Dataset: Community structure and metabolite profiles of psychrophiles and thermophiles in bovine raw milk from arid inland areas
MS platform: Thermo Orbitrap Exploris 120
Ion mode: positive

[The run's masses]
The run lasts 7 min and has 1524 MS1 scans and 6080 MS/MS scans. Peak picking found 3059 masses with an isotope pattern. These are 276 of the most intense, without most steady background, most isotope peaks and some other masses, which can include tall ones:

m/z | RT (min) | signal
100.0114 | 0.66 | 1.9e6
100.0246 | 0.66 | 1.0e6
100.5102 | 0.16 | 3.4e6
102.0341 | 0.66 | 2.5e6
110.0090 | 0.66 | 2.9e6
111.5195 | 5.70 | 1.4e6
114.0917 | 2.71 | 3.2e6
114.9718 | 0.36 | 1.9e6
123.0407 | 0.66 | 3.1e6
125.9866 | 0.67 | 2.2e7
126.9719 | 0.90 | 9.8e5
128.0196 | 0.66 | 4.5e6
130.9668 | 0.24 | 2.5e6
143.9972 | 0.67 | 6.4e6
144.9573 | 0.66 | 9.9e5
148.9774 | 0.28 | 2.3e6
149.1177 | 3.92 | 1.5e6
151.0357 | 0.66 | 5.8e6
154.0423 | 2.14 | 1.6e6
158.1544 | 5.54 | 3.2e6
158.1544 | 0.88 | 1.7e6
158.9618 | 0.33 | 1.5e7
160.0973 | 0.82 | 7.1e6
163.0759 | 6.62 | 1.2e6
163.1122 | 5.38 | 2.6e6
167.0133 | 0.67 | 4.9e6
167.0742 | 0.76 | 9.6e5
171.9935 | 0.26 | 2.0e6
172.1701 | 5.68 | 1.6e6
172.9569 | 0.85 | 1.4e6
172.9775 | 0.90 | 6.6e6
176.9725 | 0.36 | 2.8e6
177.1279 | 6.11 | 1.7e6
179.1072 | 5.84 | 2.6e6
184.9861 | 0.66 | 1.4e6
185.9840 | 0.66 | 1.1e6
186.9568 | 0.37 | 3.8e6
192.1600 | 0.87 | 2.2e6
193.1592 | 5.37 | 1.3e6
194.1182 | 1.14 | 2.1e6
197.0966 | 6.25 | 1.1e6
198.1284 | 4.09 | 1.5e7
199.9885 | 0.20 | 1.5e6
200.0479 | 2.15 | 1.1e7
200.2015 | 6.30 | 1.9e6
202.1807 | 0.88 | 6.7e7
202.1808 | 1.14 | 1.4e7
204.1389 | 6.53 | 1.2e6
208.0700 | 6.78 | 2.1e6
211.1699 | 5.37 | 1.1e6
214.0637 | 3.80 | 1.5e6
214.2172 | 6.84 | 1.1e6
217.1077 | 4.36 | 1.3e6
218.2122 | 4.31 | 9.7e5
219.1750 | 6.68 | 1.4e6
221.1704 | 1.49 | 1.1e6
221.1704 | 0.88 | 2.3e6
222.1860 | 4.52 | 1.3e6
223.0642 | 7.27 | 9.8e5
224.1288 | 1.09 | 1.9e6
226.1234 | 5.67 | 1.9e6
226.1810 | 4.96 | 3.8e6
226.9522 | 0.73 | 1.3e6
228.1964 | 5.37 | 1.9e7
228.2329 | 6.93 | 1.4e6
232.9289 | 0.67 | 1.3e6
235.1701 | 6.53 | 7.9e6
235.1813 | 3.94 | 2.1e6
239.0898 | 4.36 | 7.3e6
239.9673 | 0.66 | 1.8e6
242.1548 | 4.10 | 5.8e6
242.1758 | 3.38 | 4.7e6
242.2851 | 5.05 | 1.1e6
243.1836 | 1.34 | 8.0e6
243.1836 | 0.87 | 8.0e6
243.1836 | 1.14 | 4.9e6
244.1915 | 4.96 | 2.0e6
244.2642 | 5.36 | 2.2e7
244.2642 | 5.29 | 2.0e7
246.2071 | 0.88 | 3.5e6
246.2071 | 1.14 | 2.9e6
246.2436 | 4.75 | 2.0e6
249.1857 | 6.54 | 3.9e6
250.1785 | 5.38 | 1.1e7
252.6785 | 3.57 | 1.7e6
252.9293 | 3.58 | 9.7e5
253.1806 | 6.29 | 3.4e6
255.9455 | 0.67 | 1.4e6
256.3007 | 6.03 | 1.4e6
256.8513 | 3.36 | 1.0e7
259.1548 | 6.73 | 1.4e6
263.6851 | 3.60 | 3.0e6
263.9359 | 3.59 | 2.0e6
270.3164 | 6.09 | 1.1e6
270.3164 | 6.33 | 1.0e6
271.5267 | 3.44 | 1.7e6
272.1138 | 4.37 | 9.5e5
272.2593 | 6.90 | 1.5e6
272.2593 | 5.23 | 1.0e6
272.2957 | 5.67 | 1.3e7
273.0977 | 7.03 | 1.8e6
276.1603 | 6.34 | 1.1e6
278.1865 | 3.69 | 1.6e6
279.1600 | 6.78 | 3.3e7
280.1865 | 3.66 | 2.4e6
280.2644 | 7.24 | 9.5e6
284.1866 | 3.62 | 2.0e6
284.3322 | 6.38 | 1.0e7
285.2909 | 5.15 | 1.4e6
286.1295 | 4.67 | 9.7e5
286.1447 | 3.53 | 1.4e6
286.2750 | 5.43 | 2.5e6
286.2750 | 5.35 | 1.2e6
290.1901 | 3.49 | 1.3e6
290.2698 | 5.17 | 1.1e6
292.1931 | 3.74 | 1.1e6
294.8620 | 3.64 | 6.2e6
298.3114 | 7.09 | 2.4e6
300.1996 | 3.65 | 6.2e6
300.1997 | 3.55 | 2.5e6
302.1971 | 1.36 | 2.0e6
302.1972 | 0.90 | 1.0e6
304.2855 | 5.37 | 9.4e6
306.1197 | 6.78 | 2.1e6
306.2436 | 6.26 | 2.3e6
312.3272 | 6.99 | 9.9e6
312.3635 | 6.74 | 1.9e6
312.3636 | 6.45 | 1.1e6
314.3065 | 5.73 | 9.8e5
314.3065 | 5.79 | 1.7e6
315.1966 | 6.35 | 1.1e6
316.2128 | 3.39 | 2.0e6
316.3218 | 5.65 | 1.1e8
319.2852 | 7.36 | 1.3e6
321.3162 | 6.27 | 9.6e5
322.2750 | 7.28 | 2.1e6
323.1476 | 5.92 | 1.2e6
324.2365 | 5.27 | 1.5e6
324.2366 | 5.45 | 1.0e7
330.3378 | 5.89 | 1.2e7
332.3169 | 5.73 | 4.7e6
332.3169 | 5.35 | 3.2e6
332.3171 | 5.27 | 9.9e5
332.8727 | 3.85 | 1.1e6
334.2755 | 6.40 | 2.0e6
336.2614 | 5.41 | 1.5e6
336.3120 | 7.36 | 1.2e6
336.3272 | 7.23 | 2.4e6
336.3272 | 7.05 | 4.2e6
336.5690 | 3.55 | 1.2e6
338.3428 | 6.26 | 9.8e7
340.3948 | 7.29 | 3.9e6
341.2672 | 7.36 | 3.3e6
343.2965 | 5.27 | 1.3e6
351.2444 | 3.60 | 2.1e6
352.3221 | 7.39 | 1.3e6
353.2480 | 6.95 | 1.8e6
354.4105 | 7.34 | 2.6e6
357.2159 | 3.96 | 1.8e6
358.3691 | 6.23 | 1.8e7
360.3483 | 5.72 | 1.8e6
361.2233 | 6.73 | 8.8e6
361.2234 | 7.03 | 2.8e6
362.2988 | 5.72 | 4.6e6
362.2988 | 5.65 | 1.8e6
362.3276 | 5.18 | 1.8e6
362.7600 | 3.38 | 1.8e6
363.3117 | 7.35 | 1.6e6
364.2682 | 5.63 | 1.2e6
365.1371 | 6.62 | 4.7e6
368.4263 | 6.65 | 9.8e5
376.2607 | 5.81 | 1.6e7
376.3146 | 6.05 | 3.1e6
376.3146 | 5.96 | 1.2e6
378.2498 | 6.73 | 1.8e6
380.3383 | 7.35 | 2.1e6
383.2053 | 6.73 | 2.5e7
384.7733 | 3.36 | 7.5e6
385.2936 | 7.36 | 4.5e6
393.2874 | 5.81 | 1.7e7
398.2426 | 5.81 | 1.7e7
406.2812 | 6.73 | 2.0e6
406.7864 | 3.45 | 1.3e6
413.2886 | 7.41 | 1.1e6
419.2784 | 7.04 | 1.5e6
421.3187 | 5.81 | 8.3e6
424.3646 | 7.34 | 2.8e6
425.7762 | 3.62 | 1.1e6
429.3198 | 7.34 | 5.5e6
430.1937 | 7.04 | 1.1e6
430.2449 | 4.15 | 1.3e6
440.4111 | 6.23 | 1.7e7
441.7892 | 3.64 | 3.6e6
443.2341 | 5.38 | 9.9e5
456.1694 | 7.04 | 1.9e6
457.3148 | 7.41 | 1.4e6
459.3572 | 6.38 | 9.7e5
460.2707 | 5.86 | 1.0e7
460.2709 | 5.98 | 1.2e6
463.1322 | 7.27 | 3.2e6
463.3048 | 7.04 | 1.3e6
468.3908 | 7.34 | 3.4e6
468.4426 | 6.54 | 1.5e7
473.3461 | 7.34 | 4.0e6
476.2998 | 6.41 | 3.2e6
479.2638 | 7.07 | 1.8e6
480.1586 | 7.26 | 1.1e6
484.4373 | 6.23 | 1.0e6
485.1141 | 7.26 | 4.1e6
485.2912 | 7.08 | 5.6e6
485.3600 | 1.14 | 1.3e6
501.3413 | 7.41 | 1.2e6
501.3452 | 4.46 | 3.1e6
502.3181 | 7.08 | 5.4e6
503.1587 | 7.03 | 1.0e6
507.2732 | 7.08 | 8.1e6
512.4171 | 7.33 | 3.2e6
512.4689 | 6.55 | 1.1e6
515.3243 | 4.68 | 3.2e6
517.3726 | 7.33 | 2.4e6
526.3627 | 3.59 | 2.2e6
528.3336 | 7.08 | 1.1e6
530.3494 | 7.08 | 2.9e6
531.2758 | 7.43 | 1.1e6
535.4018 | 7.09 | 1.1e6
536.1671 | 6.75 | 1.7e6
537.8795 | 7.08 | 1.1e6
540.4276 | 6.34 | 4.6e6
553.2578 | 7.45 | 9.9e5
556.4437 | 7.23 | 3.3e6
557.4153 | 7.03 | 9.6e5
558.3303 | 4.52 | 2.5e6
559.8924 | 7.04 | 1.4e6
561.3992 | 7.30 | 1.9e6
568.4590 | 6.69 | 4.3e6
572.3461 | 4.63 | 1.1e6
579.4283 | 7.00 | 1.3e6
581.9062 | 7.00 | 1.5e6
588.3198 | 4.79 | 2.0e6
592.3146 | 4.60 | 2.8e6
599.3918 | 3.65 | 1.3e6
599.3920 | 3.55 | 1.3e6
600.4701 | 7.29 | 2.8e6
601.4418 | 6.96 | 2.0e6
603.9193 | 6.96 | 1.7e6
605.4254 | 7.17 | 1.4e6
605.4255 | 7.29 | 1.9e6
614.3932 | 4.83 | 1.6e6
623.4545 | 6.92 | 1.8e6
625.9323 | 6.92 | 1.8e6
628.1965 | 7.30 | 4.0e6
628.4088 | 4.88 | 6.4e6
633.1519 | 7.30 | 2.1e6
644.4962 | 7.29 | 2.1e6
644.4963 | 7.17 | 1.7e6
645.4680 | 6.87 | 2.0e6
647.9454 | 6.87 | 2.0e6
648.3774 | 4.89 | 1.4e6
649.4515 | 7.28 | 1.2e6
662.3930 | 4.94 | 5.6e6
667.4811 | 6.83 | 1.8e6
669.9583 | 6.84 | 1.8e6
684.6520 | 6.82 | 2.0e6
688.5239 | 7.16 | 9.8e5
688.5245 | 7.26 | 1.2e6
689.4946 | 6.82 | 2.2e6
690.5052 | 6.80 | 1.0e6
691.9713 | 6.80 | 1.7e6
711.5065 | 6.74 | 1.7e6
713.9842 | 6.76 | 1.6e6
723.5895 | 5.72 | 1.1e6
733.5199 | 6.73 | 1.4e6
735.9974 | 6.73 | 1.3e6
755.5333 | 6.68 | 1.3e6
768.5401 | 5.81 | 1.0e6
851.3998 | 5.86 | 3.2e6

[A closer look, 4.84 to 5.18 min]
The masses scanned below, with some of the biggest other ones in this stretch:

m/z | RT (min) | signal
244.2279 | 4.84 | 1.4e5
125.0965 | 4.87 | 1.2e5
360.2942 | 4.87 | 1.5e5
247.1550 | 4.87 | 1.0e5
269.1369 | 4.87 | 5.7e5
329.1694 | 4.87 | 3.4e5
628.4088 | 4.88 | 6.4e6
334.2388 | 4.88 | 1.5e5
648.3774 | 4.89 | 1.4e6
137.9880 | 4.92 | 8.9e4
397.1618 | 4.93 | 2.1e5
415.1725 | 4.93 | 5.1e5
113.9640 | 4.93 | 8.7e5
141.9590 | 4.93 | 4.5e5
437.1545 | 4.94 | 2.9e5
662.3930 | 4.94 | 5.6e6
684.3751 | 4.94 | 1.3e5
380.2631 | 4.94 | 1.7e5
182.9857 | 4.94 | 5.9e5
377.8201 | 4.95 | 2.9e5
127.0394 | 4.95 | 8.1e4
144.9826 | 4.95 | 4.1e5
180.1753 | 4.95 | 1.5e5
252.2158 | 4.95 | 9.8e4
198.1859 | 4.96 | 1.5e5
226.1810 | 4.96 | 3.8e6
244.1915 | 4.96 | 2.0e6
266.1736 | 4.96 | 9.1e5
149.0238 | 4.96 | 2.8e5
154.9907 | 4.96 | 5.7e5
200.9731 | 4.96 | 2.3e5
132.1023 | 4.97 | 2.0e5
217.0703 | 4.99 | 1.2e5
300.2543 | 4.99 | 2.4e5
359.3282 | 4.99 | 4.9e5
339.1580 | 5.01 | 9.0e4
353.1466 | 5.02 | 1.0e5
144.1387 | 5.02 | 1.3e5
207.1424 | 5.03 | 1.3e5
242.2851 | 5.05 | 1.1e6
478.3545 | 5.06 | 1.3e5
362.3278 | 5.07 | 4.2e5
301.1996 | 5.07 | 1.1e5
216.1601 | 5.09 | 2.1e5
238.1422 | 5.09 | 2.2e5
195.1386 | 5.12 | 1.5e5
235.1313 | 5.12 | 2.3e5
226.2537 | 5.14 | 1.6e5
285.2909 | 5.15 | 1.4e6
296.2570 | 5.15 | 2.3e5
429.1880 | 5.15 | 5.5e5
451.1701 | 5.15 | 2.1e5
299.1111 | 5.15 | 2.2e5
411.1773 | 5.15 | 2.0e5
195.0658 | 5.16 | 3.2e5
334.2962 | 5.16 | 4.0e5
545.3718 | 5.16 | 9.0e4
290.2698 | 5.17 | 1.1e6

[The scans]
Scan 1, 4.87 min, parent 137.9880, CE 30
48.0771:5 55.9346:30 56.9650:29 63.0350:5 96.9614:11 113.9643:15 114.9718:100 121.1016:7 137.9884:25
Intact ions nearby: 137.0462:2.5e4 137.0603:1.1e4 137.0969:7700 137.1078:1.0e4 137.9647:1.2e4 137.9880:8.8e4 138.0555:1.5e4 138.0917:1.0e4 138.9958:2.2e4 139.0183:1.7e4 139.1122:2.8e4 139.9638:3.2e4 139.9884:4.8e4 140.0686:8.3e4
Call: Likely inorganic or metal-containing ion. (p = 0.80)

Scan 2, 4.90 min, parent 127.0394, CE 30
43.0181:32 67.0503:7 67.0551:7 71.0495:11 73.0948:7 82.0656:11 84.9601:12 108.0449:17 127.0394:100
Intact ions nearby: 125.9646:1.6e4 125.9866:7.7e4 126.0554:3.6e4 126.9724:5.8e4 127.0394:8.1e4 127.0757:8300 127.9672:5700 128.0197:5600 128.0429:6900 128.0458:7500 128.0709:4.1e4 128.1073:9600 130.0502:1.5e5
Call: Ion formula C6H7O3+; adduct and structure open.

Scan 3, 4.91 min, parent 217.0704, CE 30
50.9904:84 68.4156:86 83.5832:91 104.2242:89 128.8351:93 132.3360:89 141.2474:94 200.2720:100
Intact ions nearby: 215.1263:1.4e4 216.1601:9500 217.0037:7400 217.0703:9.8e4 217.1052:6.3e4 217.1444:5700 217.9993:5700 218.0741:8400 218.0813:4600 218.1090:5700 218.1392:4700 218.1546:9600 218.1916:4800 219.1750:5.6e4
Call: Ion formula C8H10N4NaO2+; adduct and structure open. This ion alone may not settle the call. Some main peaks are unassigned, so the spectrum may be mixed.

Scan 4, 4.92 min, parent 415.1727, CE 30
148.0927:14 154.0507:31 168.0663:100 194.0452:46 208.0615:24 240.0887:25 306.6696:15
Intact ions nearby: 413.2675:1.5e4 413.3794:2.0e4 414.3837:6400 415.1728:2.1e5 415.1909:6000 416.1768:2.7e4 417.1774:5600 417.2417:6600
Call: Tentative composition C18H27N2O9+. This ion alone may not settle the call. (p = 0.75).
Peaks:
  208.0615 = C10H10NO4+
  194.0452 = C9H8NO4+
  168.0663 = C8H10NO3+
  154.0507 = C7H8NO3+

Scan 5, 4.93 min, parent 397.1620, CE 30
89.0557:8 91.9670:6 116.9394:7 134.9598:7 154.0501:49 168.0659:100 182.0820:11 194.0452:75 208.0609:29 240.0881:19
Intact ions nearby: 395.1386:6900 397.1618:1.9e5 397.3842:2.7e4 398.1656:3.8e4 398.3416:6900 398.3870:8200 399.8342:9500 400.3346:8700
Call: Comes out with scan 4, and together they fit one molecule, C18H26N2O9, as [M+H]+ there and [M+H-H2O]+ here. The ion is then C18H25N2O8+.
Peaks:
  240.0881 = C11H14NO5+ loss of C7H11NO3
  208.0609 = C10H10NO4+ loss of C8H15NO4
  194.0452 = C9H8NO4+
  182.0820 = C9H12NO3+
  168.0659 = C8H10NO3+
  154.0501 = C7H8NO3+

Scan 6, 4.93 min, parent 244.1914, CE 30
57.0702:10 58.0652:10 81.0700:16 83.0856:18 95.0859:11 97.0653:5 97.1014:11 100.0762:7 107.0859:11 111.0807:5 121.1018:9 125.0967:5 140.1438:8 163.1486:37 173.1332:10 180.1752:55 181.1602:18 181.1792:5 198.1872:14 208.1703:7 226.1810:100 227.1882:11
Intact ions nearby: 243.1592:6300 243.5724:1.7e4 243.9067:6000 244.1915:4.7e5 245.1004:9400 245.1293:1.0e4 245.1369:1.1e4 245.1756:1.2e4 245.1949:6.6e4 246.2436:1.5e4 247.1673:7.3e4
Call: C13H26NO3+; most likely C13H25NO3 as [M+H]+. No structure assigned. (p = 0.97).
Ranked candidates for C13H25NO3 [M+H]+:
  21% 13-amino-13-oxotridecanoic acid, NC(=O)CCCCCCCCCCCC(=O)O (in silico)
  79% other
Peaks:
  226.1810 = C13H24NO2+ loss of H2O
  208.1703 = C13H22NO+ loss of 2 H2O
  181.1602 = C12H21O+ loss of CH5NO2
  180.1752 = C12H22N+ loss of CH2O2 + H2O
  173.1332 = C13H17+
  163.1486 = C12H19+
  140.1438 = C9H18N+ loss of C4H8O3
  125.0967 = C8H13O+ loss of C5H13NO2
  121.1018 = C9H13+
  111.0807 = C7H11O+ loss of C6H15NO2
  107.0859 = C8H11+
  100.0762 = C5H10NO+ loss of C8H16O2
  97.1014 = C7H13+ loss of C6H13NO3
  97.0653 = C6H9O+ loss of C7H17NO2
  95.0859 = C7H11+ loss of C6H15NO3
  83.0856 = C6H11+ loss of C7H15NO3
  81.0700 = C6H9+ loss of C7H17NO3
  58.0652 = C3H8N+ loss of C10H18O3
  57.0702 = C4H9+ loss of C9H17NO3

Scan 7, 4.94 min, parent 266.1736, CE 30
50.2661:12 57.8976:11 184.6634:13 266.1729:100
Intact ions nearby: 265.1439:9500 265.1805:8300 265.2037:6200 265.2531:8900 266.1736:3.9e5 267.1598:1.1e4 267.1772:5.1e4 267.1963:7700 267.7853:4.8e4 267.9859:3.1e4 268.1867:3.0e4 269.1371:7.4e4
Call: Elutes with scan 6, and together they fit one molecule, C13H25NO3, as [M+H]+ there and [M+Na]+ here. So this ion is probably C13H25NNaO3+.

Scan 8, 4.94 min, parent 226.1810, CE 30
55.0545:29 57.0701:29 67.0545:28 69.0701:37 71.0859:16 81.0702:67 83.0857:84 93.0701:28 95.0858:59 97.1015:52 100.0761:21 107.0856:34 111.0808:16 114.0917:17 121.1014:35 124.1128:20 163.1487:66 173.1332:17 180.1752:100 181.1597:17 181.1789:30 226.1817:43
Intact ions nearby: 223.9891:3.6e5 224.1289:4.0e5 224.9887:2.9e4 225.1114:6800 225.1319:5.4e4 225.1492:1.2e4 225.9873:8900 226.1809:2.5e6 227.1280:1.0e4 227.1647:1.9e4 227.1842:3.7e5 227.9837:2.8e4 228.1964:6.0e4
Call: Appears at about the same time as scan 6, and together they fit one molecule, C13H25NO3, as [M+H]+ there and [M+H-H2O]+ here. That would make the ion C13H24NO2+.
Peaks:
  226.1817 = precursor
  181.1597 = C12H21O+ loss of CH3NO
  180.1752 = C12H22N+ loss of CH2O2
  163.1487 = C12H19+ loss of CH5NO2
  124.1128 = C8H14N+ loss of C5H10O2
  121.1014 = C9H13+ loss of C4H11NO2
  114.0917 = C6H12NO+ loss of C7H12O
  111.0808 = C7H11O+ loss of C6H13NO
  107.0856 = C8H11+ loss of C5H13NO2
  100.0761 = C5H10NO+ loss of C8H14O
  97.1015 = C7H13+ loss of C6H11NO2
  95.0858 = C7H11+ loss of C6H13NO2
  93.0701 = C7H9+ loss of C6H15NO2
  83.0857 = C6H11+ loss of C7H13NO2
  81.0702 = C6H9+ loss of C7H15NO2
  71.0859 = C5H11+ loss of C8H13NO2
  69.0701 = C5H9+ loss of C8H15NO2
  67.0545 = C5H7+ loss of C8H17NO2
  57.0701 = C4H9+ loss of C9H15NO2
  55.0545 = C4H7+ loss of C9H17NO2

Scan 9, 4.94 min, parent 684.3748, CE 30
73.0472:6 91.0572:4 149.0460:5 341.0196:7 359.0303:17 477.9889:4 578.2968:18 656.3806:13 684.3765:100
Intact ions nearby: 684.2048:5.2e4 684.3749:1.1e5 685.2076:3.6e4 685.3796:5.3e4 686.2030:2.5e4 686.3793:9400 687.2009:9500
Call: Tentatively CCC(C)C1NC(=O)C2C(CCN2C(=O)C(CC(C)C)NC(=O)C(Cc2ccccc2)N(C)C)Oc2ccc(c(OC)c2)C=CNC1=O or a related isomer (C37H51N5O6, [M+Na]+). This ion alone may not settle the call. (p = 0.51).
Peaks:
  684.3765 = precursor
  656.3806 = C36H51N5NaO5+ loss of CO
  578.2968 = C29H41N5NaO6+ loss of C8H10
  149.0460 = C6H5N4O+

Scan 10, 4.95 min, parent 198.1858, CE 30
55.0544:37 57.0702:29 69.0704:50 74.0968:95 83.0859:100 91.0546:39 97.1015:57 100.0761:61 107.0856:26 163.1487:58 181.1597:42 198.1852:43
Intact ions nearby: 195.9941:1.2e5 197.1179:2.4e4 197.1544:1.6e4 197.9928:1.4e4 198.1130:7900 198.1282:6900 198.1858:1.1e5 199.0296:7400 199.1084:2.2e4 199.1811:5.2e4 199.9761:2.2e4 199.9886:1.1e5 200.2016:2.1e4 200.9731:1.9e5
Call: Ion formula C12H24NO+; adduct and structure open. (p = 1.00).
Peaks:
  198.1852 = precursor
  181.1597 = C12H21O+ loss of NH3
  163.1487 = C12H19+ loss of H2O + NH3
  107.0856 = C8H11+
  100.0761 = C5H10NO+ loss of C7H14
  97.1015 = C7H13+ loss of C5H11NO
  91.0546 = C7H7+
  83.0859 = C6H11+ loss of C6H13NO
  74.0968 = C4H12N+ loss of C8H12O
  69.0704 = C5H9+ loss of C7H15NO
  57.0702 = C4H9+ loss of C8H15NO
  55.0544 = C4H7+ loss of C8H17NO

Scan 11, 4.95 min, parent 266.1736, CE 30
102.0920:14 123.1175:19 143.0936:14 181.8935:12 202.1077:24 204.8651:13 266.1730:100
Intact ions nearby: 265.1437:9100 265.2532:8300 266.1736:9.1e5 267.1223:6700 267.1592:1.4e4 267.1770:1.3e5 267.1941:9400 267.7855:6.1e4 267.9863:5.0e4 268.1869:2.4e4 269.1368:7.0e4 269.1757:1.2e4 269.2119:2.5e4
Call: Elutes with scan 6, and the two masses fit one molecule, C13H25NO3, as [M+H]+ there and [M+Na]+ here. The ion is then C13H25NNaO3+.

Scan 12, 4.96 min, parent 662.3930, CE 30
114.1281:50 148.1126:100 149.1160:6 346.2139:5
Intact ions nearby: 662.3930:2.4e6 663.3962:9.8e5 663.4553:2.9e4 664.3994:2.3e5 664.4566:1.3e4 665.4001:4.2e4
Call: Comes out with scan 9, and together they fit one molecule, C37H51N5O6, as [M+Na]+ there and [M+H]+ here. Tentatively CCC(C)C1NC(=O)C2C(CCN2C(=O)C(CC(C)C)NC(=O)C(Cc2ccccc2)N(C)C)Oc2ccc(c(OC)c2)C=CNC1=O or a related isomer (C37H51N5O6, [M+H]+). (p = 0.52).
Peaks:
  346.2139 = C19H28N3O3+
  148.1126 = C10H14N+
  114.1281 = C7H16N+

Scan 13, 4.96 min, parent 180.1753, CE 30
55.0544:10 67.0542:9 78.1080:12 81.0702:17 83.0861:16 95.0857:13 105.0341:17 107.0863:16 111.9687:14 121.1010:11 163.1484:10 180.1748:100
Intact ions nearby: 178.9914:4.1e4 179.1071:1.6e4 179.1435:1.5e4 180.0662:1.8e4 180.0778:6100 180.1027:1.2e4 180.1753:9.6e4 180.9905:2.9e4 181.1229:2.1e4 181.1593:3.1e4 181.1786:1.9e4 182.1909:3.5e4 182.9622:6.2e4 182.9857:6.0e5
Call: Elutes with scan 6, whose fragments include this mass, so it may be a piece broken off in the ion source. From this scan alone: Ion formula C12H22N+; adduct and structure open. May be an in-source fragment. (p = 0.98).
Peaks:
  180.1748 = precursor
  163.1484 = C12H19+ loss of NH3
  121.1010 = C9H13+ loss of C3H9N
  107.0863 = C8H11+ loss of C4H11N
  95.0857 = C7H11+ loss of C5H11N
  83.0861 = C6H11+ loss of C6H11N
  81.0702 = C6H9+ loss of C6H13N
  67.0542 = C5H7+ loss of C7H15N
  55.0544 = C4H7+ loss of C8H15N

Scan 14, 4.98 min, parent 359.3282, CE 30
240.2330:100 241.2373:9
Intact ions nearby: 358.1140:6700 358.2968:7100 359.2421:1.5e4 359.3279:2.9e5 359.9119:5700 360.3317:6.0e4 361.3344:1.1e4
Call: Tentative composition C20H43N2O3+. (p = 0.61).
Peaks:
  240.2330 = C15H30NO+ loss of C5H13NO2

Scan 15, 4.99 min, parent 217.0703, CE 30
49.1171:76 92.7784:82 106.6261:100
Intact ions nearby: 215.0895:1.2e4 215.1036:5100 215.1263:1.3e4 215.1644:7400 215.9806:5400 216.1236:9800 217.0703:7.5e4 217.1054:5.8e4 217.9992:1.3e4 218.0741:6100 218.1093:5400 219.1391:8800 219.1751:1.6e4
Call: Ion formula C8H10N4NaO2+; adduct and structure open. This ion alone may not settle the call.

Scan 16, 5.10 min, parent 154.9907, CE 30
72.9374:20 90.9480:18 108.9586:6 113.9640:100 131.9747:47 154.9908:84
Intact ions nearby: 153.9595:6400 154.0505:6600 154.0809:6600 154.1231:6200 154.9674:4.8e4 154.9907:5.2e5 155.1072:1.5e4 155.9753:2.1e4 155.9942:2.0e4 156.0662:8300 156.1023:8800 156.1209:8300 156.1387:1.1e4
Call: Likely inorganic or metal-containing ion. (p = 0.80)

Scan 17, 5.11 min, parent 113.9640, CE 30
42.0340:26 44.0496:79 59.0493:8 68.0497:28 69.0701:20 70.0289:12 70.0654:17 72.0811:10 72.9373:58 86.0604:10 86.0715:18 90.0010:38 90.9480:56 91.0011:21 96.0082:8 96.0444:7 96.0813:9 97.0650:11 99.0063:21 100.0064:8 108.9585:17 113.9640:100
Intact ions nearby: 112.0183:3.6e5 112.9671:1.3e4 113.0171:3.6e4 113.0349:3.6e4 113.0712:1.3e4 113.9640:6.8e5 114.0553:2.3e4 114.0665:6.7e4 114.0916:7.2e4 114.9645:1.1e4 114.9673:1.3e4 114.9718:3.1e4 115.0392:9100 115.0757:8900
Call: Likely iron adduct ion: FeC2H4NO+. (p = 0.97)

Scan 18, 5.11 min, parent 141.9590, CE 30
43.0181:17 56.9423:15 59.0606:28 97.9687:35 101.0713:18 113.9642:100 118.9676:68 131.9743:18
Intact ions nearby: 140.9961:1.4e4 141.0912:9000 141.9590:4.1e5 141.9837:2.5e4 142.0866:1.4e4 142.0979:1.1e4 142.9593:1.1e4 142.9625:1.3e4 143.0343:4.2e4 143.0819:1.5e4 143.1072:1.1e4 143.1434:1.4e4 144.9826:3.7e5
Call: Likely inorganic or metal-containing ion. (p = 0.80)

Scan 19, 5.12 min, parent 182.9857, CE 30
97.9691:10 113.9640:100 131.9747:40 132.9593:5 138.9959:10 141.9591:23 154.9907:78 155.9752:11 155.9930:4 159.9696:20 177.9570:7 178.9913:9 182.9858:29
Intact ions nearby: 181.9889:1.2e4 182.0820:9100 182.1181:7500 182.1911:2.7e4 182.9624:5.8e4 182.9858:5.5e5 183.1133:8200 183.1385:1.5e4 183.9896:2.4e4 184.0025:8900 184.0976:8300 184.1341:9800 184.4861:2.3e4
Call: Likely inorganic or metal-containing ion. (p = 0.80)

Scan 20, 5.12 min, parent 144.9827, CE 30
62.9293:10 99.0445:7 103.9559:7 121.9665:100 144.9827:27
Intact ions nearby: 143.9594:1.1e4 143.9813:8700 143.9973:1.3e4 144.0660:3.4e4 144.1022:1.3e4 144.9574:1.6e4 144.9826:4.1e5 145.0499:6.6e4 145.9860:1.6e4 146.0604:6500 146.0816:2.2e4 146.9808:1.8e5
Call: Likely inorganic or metal-containing ion. (p = 0.80)

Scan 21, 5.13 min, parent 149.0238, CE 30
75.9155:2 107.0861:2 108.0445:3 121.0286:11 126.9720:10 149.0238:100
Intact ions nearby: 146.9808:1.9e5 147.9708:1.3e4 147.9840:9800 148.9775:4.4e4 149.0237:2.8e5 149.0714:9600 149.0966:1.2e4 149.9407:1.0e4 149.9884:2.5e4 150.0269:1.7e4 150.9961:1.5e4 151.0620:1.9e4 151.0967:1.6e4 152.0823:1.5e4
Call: Tentative composition C8H5O3+. May be an in-source fragment.

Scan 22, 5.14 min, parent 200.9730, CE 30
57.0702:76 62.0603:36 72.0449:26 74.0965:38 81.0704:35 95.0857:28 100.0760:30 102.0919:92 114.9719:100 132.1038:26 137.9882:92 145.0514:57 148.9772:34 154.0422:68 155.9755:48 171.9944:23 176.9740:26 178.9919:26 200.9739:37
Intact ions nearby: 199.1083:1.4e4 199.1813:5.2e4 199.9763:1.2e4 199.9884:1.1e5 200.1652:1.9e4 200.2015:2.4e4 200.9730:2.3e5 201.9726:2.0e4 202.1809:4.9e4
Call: Neutral losses: C3H2O3 to 114.9719. No confident formula. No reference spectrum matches.

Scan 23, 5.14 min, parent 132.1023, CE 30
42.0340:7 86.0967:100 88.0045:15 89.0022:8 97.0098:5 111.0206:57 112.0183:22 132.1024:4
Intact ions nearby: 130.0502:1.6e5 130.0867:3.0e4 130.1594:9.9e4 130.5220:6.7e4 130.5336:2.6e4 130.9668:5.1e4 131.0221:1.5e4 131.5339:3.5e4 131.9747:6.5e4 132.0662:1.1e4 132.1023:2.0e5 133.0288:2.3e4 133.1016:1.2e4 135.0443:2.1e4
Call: Tentatively Leucine, CC(C)CC(N)C(=O)O or a related isomer (C6H13NO2, [M+H]+). This scan alone may not settle the call. (p = 0.61).
Peaks:
  132.1024 = precursor
  86.0967 = C5H12N+ loss of CH2O2
  42.0340 = C2H4N+ loss of C4H10O2

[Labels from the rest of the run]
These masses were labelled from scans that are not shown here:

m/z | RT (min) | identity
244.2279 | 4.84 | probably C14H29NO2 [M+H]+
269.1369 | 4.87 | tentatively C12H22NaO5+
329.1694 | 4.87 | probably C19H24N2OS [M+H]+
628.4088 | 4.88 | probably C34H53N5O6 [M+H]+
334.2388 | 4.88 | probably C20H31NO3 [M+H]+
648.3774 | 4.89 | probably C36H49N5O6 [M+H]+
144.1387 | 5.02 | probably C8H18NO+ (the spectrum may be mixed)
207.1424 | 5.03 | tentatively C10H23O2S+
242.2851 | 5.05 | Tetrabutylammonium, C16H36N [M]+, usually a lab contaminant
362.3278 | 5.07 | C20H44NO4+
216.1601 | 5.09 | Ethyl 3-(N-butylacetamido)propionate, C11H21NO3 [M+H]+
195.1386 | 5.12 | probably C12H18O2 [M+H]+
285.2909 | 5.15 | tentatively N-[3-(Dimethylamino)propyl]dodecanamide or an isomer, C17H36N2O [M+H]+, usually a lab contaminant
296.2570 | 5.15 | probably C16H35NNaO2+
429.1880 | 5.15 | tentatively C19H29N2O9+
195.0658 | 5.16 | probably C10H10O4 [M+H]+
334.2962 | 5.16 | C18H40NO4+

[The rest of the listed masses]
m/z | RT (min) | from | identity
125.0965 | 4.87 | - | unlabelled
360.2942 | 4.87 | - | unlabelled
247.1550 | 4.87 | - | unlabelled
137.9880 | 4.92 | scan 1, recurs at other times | probably an inorganic or metal-containing ion (perhaps background, or a peak's tail)
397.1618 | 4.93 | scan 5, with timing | probably [M+H-H2O]+ of the molecule that gives 415.1725 (tentatively C18H26N2O9)
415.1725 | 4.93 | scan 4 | tentatively C18H27N2O9+, which with 437.1545 and 397.1618 fits [M+H]+ of C18H26N2O9
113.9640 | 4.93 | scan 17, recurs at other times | probably an iron adduct ion (perhaps background, or a peak's tail)
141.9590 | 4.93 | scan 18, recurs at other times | probably an inorganic or metal-containing ion (perhaps background, or a peak's tail)
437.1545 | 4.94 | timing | probably [M+Na]+ of the molecule that gives 415.1725 (tentatively C18H26N2O9)
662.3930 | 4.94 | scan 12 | tentatively CCC(C)C1NC(=O)C2C(CCN2C(=O)C(CC(C)C)NC(=O)C(Cc2ccccc2)N(C)C)Oc2ccc(c(OC)c2)C=CNC1=O or an isomer, C37H51N5O6 [M+H]+
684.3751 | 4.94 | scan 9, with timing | probably [M+Na]+ of the molecule that gives 662.3930 (C37H51N5O6)
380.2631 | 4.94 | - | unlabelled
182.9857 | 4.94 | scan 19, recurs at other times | probably an inorganic or metal-containing ion (perhaps background, or a peak's tail)
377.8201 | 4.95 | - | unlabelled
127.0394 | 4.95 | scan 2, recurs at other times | probably C6H7O3+ (perhaps background, or a peak's tail)
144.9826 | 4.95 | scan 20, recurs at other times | probably an inorganic or metal-containing ion (perhaps background, or a peak's tail)
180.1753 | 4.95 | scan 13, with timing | C12H22N+, probably an in-source fragment of the molecule that gives 244.1915 (C13H25NO3)
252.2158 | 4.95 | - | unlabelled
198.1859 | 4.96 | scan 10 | C12H24NO+
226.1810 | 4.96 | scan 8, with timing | probably [M+H-H2O]+ of the molecule that gives 244.1915 (C13H25NO3)
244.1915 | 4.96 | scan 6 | probably C13H25NO3 [M+H]+
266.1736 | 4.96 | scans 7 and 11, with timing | probably [M+Na]+ of the molecule that gives 244.1915 (C13H25NO3)
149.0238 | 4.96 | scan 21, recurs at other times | tentatively C8H5O3+ (perhaps background, or a peak's tail)
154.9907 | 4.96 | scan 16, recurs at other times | probably an inorganic or metal-containing ion (perhaps background, or a peak's tail)
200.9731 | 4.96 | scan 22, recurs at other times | unlabelled (perhaps background, or a peak's tail)
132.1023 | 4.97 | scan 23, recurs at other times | tentatively Leucine or an isomer, C6H13NO2 [M+H]+ (perhaps background, or a peak's tail)
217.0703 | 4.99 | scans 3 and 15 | probably C8H10N4NaO2+ (the spectrum may be mixed)
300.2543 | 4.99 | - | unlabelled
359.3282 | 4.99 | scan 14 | tentatively C20H43N2O3+
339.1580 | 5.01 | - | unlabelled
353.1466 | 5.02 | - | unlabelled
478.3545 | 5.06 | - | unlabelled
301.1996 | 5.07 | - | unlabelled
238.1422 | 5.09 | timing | probably [M+Na]+ of the molecule that gives 216.1601 (Ethyl 3-(N-butylacetamido)propionate)
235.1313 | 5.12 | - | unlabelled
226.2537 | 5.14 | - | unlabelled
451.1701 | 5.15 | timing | probably [M+Na]+ of the molecule that gives 429.1880 (tentatively C19H28N2O9)
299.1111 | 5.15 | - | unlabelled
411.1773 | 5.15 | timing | probably [M+H-H2O]+ of the molecule that gives 429.1880 (tentatively C19H28N2O9)
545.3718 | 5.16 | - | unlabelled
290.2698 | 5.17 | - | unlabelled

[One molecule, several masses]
- At 4.93 min, 3 masses probably come from one molecule, C18H26N2O9: 415.1725 [M+H]+, 437.1545 [M+Na]+ and 397.1618 [M+H-H2O]+.
- At 4.94 min, 2 masses probably come from one molecule, tentatively CCC(C)C1NC(=O)C2C(CCN2C(=O)C(CC(C)C)NC(=O)C(Cc2ccccc2)N(C)C)Oc2ccc(c(OC)c2)C=CNC1=O or an isomer (C37H51N5O6): 662.3930 [M+H]+ and 684.3751 [M+Na]+.
- At 4.96 min, 4 masses probably come from one molecule, C13H25NO3: 244.1915 [M+H]+, 266.1736 [M+Na]+, 226.1810 [M+H-H2O]+ and 180.1753 fragment.
- At 5.09 min, 2 masses probably come from one molecule, Ethyl 3-(N-butylacetamido)propionate (C11H21NO3): 216.1601 [M+H]+ and 238.1422 [M+Na]+.
- At 5.15 min, 3 masses probably come from one molecule, C19H28N2O9: 429.1880 [M+H]+, 451.1701 [M+Na]+ and 411.1773 [M+H-H2O]+.